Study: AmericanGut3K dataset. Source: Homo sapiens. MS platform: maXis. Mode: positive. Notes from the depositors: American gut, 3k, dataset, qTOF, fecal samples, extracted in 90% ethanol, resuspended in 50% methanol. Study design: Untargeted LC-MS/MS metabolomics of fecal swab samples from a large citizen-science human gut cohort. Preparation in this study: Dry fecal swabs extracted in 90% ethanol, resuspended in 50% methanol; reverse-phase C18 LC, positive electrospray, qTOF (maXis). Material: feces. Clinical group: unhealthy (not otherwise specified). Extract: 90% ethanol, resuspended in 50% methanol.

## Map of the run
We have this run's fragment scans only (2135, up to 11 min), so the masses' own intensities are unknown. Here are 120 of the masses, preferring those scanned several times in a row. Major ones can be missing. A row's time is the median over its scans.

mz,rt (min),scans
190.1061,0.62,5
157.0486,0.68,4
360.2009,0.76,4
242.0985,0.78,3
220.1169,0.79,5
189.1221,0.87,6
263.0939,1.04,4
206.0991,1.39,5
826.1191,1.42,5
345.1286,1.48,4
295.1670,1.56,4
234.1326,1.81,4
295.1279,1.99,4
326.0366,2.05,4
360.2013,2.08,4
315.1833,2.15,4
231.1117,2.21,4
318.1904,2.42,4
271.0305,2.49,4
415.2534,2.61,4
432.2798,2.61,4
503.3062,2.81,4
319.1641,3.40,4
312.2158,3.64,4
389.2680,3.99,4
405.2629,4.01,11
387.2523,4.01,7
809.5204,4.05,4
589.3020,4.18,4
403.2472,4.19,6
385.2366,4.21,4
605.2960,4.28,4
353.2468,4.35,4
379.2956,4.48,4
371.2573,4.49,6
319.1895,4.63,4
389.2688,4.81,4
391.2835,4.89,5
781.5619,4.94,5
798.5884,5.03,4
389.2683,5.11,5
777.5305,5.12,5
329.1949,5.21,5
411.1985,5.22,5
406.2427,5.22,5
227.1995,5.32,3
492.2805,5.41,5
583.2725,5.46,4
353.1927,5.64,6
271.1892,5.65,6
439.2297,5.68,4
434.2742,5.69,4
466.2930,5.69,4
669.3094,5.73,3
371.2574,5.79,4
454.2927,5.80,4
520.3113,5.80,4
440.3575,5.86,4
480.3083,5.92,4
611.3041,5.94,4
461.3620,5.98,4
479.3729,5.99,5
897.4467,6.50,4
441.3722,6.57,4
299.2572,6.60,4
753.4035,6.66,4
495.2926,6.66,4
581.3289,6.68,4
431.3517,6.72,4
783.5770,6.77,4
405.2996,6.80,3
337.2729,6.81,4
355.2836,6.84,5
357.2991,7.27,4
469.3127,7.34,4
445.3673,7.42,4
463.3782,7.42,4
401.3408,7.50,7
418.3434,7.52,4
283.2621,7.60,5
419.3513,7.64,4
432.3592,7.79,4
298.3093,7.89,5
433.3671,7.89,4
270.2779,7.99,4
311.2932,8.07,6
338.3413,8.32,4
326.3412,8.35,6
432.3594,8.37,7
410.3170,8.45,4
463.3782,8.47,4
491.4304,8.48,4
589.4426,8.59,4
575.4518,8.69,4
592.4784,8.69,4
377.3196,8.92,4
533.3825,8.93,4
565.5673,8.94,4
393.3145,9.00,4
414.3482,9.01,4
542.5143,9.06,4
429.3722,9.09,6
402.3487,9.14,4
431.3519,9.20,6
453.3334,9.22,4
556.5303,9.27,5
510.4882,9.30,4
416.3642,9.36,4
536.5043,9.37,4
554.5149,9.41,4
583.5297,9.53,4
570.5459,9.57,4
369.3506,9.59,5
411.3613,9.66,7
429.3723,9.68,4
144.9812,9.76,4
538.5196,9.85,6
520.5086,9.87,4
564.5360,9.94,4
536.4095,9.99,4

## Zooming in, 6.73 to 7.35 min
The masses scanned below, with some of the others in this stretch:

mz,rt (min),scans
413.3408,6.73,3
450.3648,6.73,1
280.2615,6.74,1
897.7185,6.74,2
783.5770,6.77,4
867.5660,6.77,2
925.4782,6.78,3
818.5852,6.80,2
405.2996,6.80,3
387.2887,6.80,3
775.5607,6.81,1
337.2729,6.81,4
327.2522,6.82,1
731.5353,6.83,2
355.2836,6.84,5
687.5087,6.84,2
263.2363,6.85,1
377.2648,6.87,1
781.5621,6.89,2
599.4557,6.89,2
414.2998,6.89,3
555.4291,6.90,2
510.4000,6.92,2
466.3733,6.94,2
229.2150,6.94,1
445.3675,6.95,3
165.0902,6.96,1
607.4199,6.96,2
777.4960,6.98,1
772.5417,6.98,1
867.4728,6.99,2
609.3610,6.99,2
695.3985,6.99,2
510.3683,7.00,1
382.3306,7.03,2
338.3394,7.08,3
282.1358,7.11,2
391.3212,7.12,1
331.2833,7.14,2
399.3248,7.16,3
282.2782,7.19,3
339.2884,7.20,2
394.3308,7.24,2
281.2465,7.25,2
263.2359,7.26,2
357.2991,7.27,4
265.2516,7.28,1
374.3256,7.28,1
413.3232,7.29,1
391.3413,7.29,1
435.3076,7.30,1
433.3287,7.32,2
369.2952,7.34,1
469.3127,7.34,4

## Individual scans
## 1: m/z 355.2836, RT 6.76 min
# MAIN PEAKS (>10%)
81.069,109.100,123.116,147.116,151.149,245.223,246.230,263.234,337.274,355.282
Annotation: Likely formula C21H38O4 ([M+H]+, ion C21H39O4+). Confidence 0.93. Class: Fatty Acyls.
Peak assignments: 355.282 = C21H39O4+ precursor; 337.274 = C21H37O3+ (loss of H2O); 263.234 = C18H31O+ (loss of C3H8O3); 151.149 = C11H19+; 147.116 = C11H15+; 123.116 = C9H15+; 109.100 = C8H13+; 81.069 = C6H9+

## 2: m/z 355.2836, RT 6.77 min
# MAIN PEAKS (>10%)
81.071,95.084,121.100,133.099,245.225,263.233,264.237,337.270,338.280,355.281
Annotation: C21H38O4, [M+H]+: MG 18:2 or an isomer (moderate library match). (monoacylglycerol).
Peak assignments: 355.281 = C21H39O4+ precursor; 337.270 = C21H37O3+ (loss of H2O); 263.233 = C18H31O+ (loss of C3H8O3); 245.225 = C18H29+; 133.099 = C10H13+; 121.100 = C9H13+; 95.084 = C7H11+; 81.071 = C6H9+

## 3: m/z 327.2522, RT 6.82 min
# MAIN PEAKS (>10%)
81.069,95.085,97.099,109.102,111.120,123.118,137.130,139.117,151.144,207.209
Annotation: The ion is C19H35O4+. Confidence 0.98.
Peak assignments: 207.209 = C15H27+; 109.102 = C8H13+; 95.085 = C7H11+; 81.069 = C6H9+

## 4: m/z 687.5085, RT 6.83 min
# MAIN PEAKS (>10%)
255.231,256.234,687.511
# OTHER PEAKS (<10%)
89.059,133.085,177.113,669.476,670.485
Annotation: Low-mass fragments fit 89.059 C4H9O2+. Ranked ion formulas (unconfirmed): C44H67N2O4+, score 0.18.

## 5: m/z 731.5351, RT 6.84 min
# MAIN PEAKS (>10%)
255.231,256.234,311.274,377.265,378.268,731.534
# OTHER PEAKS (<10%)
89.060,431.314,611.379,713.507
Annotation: Low-mass fragments fit 89.060 C4H9O2+.

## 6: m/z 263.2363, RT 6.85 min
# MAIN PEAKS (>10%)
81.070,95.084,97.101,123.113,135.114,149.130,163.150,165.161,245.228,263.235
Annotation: The ion is C18H31O+. May be an in-source fragment.

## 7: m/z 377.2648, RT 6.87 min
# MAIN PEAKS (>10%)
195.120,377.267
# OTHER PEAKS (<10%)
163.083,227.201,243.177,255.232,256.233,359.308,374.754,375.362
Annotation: Elutes with scan 2, and together they fit one molecule, C21H38O4, as [M+H]+ there and [M+Na]+ here. The ion is then C21H38NaO4+.

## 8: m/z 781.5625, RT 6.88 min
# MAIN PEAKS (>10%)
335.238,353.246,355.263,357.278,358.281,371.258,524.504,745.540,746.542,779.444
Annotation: Likely formula C48H76O8 ([M+H]+, ion C48H77O8+). Confidence 0.80. Class: Steroids and steroid derivatives.
Peak assignments: 745.540 = C48H73O6+ (loss of 2 H2O); 371.258 = C24H35O3+; 357.278 = C24H37O2+; 355.263 = C24H35O2+; 353.246 = C24H33O2+; 335.238 = C24H31O+

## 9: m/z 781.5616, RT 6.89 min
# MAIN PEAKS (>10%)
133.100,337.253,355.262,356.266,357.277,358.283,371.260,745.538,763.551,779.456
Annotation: Likely formula C48H76O8 ([M+H]+, ion C48H77O8+). Confidence 0.80. Class: Steroids and steroid derivatives.
Peak assignments: 763.551 = C48H75O7+ (loss of H2O); 745.538 = C48H73O6+ (loss of 2 H2O); 357.277 = C24H37O2+; 355.262 = C24H35O2+; 337.253 = C24H33O+; 133.100 = C10H13+

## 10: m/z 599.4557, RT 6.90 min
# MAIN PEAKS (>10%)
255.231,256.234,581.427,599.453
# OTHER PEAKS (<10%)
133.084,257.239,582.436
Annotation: Best ion formula, uncertain: C40H59N2O2+. The call may need more than this one scan. Confidence 0.53.
Structure candidates for C20H29NO [2M+H]+, most likely first: 2-Undecyl-4(1H)-quinolinone, CCCCCCCCCCCc1cc(=O)c2ccccc2[nH]1 (0.28); none of these (0.72)
Peak assignments: 599.453 = C40H59N2O2+ precursor; 255.231 = C16H31O2+

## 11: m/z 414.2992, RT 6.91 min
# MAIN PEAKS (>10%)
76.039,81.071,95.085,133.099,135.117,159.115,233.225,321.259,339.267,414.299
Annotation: The ion is C26H40NO3+. Confidence 1.00. Class: Steroids and steroid derivatives.
Structure candidates, most likely first: CC(CCC(=O)NCC(=O)O)C1CCC2C3CC=C4CC(O)CCC4(C)C3CCC12C as [M+H-H2O]+ (0.17); Glycohyodeoxycholic acid, CC(CCC(=O)NCC(=O)O)C1CCC2C3CC(O)C4CC(O)CCC4(C)C3CCC12C as [M+H-2H2O]+ (0.09); Glycoursodeoxycholic acid, CC(CCC(=O)NCC(=O)O)C1CCC2C3C(O)CC4CC(O)CCC4(C)C3CCC12C as [M+H-2H2O]+ (0.06); glycodeoxycholic acid, CC(CCC(=O)NCC(=O)O)C1CCC2C3CCC4CC(O)CCC4(C)C3CC(O)C12C as [M+H-2H2O]+ (0.04); none of these (0.64)
Peak assignments: 414.299 = C26H40NO3+ precursor; 339.267 = C24H35O+ (loss of C2H5NO2); 233.225 = C17H29+; 159.115 = C12H15+; 135.117 = C10H15+; 133.099 = C10H13+; 95.085 = C7H11+; 76.039 = C2H6NO2+

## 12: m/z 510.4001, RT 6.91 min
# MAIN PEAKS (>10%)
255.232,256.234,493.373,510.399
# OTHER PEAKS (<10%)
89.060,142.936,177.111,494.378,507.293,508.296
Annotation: [M+NH4]+ of C26H52O8; a weak lead is CCCCCCCCCCCCCC(=O)OCCOCCOCCOCCOCCOCCO or something close to it. Confidence 0.60. Class: Fatty Acyls.
Peak assignments: 510.399 = C26H56NO8+ precursor; 493.373 = C26H53O8+ (loss of NH3); 255.232 = C16H31O2+

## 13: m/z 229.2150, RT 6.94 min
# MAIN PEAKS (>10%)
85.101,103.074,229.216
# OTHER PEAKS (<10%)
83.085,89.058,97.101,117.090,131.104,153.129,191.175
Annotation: The ion is C14H29O2+. Confidence 1.00. Class: Fatty Acyls.
Peak assignments: 229.216 = C14H29O2+ precursor; 117.090 = C6H13O2+; 103.074 = C5H11O2+; 97.101 = C7H13+; 85.101 = C6H13+; 83.085 = C6H11+

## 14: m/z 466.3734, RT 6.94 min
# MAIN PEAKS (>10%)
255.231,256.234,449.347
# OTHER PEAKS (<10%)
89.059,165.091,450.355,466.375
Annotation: [M+NH4]+ of C24H48O7; a weak lead is CCCCCCCCCCCCCC(=O)OCCOCCOCCOCCOCCO or something close to it. Confidence 0.66. Class: Fatty Acyls.
Peak assignments: 466.375 = C24H52NO7+ precursor; 449.347 = C24H49O7+ (loss of NH3); 255.231 = C16H31O2+; 165.091 = C10H13O2+

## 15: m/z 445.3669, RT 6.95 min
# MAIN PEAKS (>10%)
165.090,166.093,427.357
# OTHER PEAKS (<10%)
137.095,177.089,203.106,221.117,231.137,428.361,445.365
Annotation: The ion is C29H49O3+. Confidence 0.99. Class: Prenol lipids.
Peak assignments: 445.365 = C29H49O3+ precursor; 427.357 = C29H47O2+ (loss of H2O); 203.106 = C13H15O2+; 177.089 = C11H13O2+; 165.090 = C10H13O2+

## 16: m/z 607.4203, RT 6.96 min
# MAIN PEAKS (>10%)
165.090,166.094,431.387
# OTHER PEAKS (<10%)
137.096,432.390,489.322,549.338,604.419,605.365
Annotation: Likely formula C35H58O8 ([M+H]+, ion C35H59O8+). Confidence 0.79. Class: Prenol lipids.
Structure candidates for C35H58O8 [M+H]+, most likely first: Cc1c(C)c2c(c(C)c1OC1OC(C(=O)O)C(O)C(O)C1O)CCC(C)(CCCC(C)CCCC(C)CCCC(C)C)O2 (in silico) (0.20); none of these (0.80)
Peak assignments: 549.338 = C31H49O8+ (loss of C4H10); 431.387 = C29H51O2+; 165.090 = C10H13O2+

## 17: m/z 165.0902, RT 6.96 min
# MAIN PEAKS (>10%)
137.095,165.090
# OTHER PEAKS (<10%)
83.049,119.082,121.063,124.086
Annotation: The ion is C10H13O2+. May be an in-source fragment. Confidence 0.99.
Peak assignments: 165.090 = C10H13O2+ precursor; 137.095 = C9H13O+ (loss of CO); 121.063 = C8H9O+ (loss of C2H4O); 83.049 = C5H7O+ (loss of C5H6O)

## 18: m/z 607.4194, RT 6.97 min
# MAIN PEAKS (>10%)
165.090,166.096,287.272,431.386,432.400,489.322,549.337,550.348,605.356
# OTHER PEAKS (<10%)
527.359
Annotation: Best ion formula, uncertain: C35H59O8+. Confidence 0.87.
Peak assignments: 549.337 = C31H49O8+ (loss of C4H10); 527.359 = C29H51O8+ (loss of C6H8); 489.322 = C29H45O6+; 431.386 = C29H51O2+; 287.272 = C21H35+; 165.090 = C10H13O2+

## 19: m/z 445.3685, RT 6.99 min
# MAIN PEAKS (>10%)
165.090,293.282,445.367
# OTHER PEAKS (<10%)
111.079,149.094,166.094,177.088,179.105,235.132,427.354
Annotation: Likely formula C29H48O3 ([M+H]+, ion C29H49O3+). Confidence 0.75. Class: Prenol lipids.
Structure candidates for C29H48O3 [M+H]+, most likely first: Cc1c(C)c2c(c(C)c1O)CC(=O)C(C)(CCCC(C)CCCC(C)CCCC(C)C)O2 (0.06); Cc1c(C)c2c(c(C)c1O)CCC(C)(CCCC(C)CCCC(C)CCCC(C)C=O)O2 (in silico) (0.03); Cc1c(C)c2c(c(C)c1O)CCC(C)(C(=O)CCC(C)CCCC(C)CCCC(C)C)O2 (in silico) (0.03); none of these (0.88)
Peak assignments: 445.367 = C29H49O3+ precursor; 427.354 = C29H47O2+ (loss of H2O); 293.282 = C20H37O+; 235.132 = C14H19O3+; 179.105 = C11H15O2+; 165.090 = C10H13O2+; 111.079 = C7H11O+

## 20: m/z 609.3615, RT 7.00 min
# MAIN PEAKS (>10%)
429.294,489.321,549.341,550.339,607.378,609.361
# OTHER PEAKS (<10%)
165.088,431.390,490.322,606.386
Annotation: Neutral losses: C2H4O2 to 549.341, C6H12O6 to 429.294.

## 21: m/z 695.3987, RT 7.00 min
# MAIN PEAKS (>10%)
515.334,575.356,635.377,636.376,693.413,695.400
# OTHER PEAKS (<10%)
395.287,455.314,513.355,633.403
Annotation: Best ion formula, uncertain: C35H60NaO12+. A better scan would help confirm this. Confidence 0.77.
Peak assignments: 695.400 = C35H60NaO12+ precursor; 515.334 = C29H48NaO6+; 455.314 = C27H44NaO4+; 395.287 = C25H40NaO2+

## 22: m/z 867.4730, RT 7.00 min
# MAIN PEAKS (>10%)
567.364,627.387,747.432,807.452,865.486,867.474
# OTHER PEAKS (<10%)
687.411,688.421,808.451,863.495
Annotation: Neutral losses: C2H4O2 to 807.452, C6H12O6 to 687.411.

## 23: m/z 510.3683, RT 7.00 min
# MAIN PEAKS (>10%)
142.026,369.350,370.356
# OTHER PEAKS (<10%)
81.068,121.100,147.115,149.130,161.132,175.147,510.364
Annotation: [M+H]+ of C29H52NO4P; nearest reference CC(C)CCCC(C)C1CCC2C3CC=C4CC(OP(=O)(O)OCCN)CCC4(C)C3CCC12C, or a close isomer.
Peak assignments: 510.364 = C29H53NO4P+ precursor; 369.350 = C27H45+; 175.147 = C13H19+; 161.132 = C12H17+; 147.115 = C11H15+; 142.026 = C2H9NO4P+; 121.100 = C9H13+; 81.068 = C6H9+

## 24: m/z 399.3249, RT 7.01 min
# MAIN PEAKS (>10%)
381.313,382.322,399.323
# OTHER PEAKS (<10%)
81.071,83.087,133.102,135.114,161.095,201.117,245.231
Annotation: The ion is C27H43O2+.

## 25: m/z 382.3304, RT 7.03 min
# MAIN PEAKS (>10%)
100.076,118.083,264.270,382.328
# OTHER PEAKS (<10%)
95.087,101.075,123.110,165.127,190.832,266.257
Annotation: Likely formula C23H43NO3 ([M+H]+, ion C23H44NO3+). A better scan would help confirm this. Confidence 0.87.
Peak assignments: 382.328 = C23H44NO3+ precursor; 165.127 = C11H17O+; 100.076 = C5H10NO+

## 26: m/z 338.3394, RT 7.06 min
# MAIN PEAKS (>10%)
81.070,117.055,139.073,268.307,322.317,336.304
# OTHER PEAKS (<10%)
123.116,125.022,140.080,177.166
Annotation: Best ion formula, uncertain: C22H44NO+. A better scan would help confirm this. Much of the strong signal is not assigned to this ion.

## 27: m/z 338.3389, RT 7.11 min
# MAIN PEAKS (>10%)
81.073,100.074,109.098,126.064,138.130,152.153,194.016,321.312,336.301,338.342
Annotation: The ion is C22H44NO+. A better scan would help confirm this. Much of the strong signal is not assigned to this ion.

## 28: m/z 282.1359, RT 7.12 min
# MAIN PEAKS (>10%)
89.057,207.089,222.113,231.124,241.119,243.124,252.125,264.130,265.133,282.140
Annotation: Neutral losses: CH2O to 252.125, C2H4O2 to 222.113.

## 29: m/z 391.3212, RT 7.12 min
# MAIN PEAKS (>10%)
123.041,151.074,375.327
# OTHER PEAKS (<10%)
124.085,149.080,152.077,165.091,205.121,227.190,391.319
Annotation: Ranked ion formulas (unconfirmed): C25H43O3+, score 0.54. If C25H43O3+: peaks explained: 205.121 C13H17O2+, 165.091 C10H13O2+, 151.074 C9H11O2+.

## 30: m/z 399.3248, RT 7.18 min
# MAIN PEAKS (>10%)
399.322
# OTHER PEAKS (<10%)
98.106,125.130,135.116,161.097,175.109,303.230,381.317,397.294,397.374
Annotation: Best ion formula, uncertain: C27H43O2+.

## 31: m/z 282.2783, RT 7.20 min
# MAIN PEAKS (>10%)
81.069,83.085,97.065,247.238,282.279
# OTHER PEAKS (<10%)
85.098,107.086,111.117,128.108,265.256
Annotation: The ion is C18H36NO+.

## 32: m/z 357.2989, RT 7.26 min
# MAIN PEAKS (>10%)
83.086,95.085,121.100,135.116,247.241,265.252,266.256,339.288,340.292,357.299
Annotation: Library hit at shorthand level: MG 18:1 | C21H40O4 | [M+H]+. (monoacylglycerol).
Peak assignments: 357.299 = C21H41O4+ precursor; 339.288 = C21H39O3+ (loss of H2O); 265.252 = C18H33O+ (loss of C3H8O3); 247.241 = C18H31+; 135.116 = C10H15+; 121.100 = C9H13+; 95.085 = C7H11+; 83.086 = C6H11+

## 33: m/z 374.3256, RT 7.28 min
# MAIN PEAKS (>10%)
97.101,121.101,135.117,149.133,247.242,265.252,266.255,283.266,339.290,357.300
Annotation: Comes out with scan 32, and the two masses fit one molecule, C21H40O4, as [M+H]+ there and [M+NH4]+ here. Likely the lipid MG 18:1 (C21H40O4, [M+NH4]+). Confidence 0.90.
Peak assignments: 357.300 = C21H41O4+ (loss of NH3); 339.290 = C21H39O3+ (loss of H2O + NH3); 265.252 = C18H33O+; 247.242 = C18H31+; 135.117 = C10H15+; 121.101 = C9H13+; 97.101 = C7H13+

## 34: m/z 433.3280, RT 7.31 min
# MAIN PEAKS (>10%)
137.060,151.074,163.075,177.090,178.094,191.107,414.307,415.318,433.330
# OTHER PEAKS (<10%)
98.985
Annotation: [M+H]+ of C27H44O4; a weak lead is Cc1cc(O)cc2c1OC(C)(CCCC(C)CCCC(C)CCCC(C)C(=O)O)CC2 or something close to it. Confidence 0.65. Class: Prenol lipids.
Peak assignments: 433.330 = C27H45O4+ precursor; 415.318 = C27H43O3+ (loss of H2O); 177.090 = C11H13O2+; 163.075 = C10H11O2+; 151.074 = C9H11O2+; 137.060 = C8H9O2+

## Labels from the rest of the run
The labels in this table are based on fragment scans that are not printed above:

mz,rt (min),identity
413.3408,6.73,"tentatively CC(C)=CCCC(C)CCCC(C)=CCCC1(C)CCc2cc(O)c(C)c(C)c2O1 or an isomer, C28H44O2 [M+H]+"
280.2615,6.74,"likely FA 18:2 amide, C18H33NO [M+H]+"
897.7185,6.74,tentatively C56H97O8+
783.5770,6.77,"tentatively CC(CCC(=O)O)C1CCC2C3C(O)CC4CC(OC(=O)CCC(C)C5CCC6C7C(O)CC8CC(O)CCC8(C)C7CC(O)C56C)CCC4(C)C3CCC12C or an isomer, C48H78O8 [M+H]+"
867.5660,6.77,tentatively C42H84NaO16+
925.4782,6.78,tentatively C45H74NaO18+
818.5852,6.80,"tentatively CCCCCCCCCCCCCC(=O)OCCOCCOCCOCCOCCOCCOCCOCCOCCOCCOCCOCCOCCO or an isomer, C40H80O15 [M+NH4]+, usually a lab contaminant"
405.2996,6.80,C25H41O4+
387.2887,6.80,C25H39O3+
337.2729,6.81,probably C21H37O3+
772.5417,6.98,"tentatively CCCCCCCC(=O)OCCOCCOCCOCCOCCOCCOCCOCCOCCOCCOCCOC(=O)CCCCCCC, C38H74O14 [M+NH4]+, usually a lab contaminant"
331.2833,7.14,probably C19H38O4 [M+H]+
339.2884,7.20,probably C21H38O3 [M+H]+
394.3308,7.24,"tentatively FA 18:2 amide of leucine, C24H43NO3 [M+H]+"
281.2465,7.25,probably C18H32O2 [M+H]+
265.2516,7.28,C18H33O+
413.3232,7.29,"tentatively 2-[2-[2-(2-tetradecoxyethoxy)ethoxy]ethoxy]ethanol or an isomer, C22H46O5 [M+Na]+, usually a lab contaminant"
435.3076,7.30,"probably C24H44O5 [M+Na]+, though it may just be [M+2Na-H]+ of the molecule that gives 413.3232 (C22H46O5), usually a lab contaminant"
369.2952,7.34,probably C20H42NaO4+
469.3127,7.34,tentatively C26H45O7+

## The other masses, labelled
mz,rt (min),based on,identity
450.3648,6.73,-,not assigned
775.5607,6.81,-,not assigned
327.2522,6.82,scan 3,C19H35O4+
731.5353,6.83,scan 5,not assigned
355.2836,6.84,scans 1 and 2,"tentatively MG 18:2 or an isomer, C21H38O4 [M+H]+"
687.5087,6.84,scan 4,not assigned
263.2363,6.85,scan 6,probably C18H31O+
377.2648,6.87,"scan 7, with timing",probably [M+Na]+ of the molecule that gives 355.2836 (tentatively MG 18:2 or an isomer)
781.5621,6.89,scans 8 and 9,probably C48H76O8 [M+H]+
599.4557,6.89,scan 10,tentatively C40H59N2O2+
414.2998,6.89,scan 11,C26H40NO3+
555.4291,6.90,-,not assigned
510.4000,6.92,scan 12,"tentatively CCCCCCCCCCCCCC(=O)OCCOCCOCCOCCOCCOCCO or an isomer, C26H52O8 [M+NH4]+, usually a lab contaminant"
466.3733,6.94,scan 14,"tentatively CCCCCCCCCCCCCC(=O)OCCOCCOCCOCCOCCO or an isomer, C24H48O7 [M+NH4]+, usually a lab contaminant"
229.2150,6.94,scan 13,C14H29O2+
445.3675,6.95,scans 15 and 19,probably C29H48O3 [M+H]+
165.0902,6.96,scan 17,C10H13O2+
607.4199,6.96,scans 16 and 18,probably C35H58O8 [M+H]+
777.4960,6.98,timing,"probably [M+Na]+ of the molecule that gives 772.5417 (C38H74O14), usually a lab contaminant"
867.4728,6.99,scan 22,not assigned
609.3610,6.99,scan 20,not assigned
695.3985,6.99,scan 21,tentatively C35H60NaO12+
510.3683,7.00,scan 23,"tentatively CC(C)CCCC(C)C1CCC2C3CC=C4CC(OP(=O)(O)OCCN)CCC4(C)C3CCC12C or an isomer, C29H52NO4P [M+H]+"
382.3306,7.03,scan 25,probably C23H43NO3 [M+H]+
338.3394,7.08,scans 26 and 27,tentatively C22H44NO+ (the spectrum may be mixed)
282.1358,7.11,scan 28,not assigned
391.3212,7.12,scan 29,not assigned
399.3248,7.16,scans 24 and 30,probably C27H43O2+
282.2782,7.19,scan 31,probably C18H36NO+
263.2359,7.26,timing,probably [M+H-H2O]+ of the molecule that gives 281.2465 (C18H32O2)
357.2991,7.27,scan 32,"putatively MG 18:1, C21H40O4 [M+H]+"
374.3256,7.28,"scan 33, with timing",probably [M+NH4]+ of the molecule that gives 357.2991 (putatively MG 18:1)
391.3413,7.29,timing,"probably [M+H]+ of the molecule that gives 413.3232 (C22H46O5), usually a lab contaminant"
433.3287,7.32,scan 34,"tentatively Cc1cc(O)cc2c1OC(C)(CCCC(C)CCCC(C)CCCC(C)C(=O)O)CC2 or an isomer, C27H44O4 [M+H]+"

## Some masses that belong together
- At 6.84 min, 2 masses probably come from one molecule, tentatively MG 18:2 or an isomer (C21H38O4): 355.2836 [M+H]+ and 377.2648 [M+Na]+.
- At 6.98 min, 2 masses probably come from one molecule, tentatively CCCCCCCC(=O)OCCOCCOCCOCCOCCOCCOCCOCCOCCOCCOCCOC(=O)CCCCCCC (C38H74O14), usually a lab contaminant: 772.5417 [M+NH4]+ and 777.4960 [M+Na]+.
- At 7.25 min, 2 masses probably come from one molecule, C18H32O2: 281.2465 [M+H]+ and 263.2359 [M+H-H2O]+.
- At 7.27 min, 2 masses probably come from one molecule, putatively MG 18:1 (C21H40O4): 357.2991 [M+H]+ and 374.3256 [M+NH4]+.
- At 7.29 min, 2 masses probably come from one molecule, tentatively 2-[2-[2-(2-tetradecoxyethoxy)ethoxy]ethoxy]ethanol or an isomer (C22H46O5), usually a lab contaminant: 413.3232 [M+Na]+ and 391.3413 [M+H]+.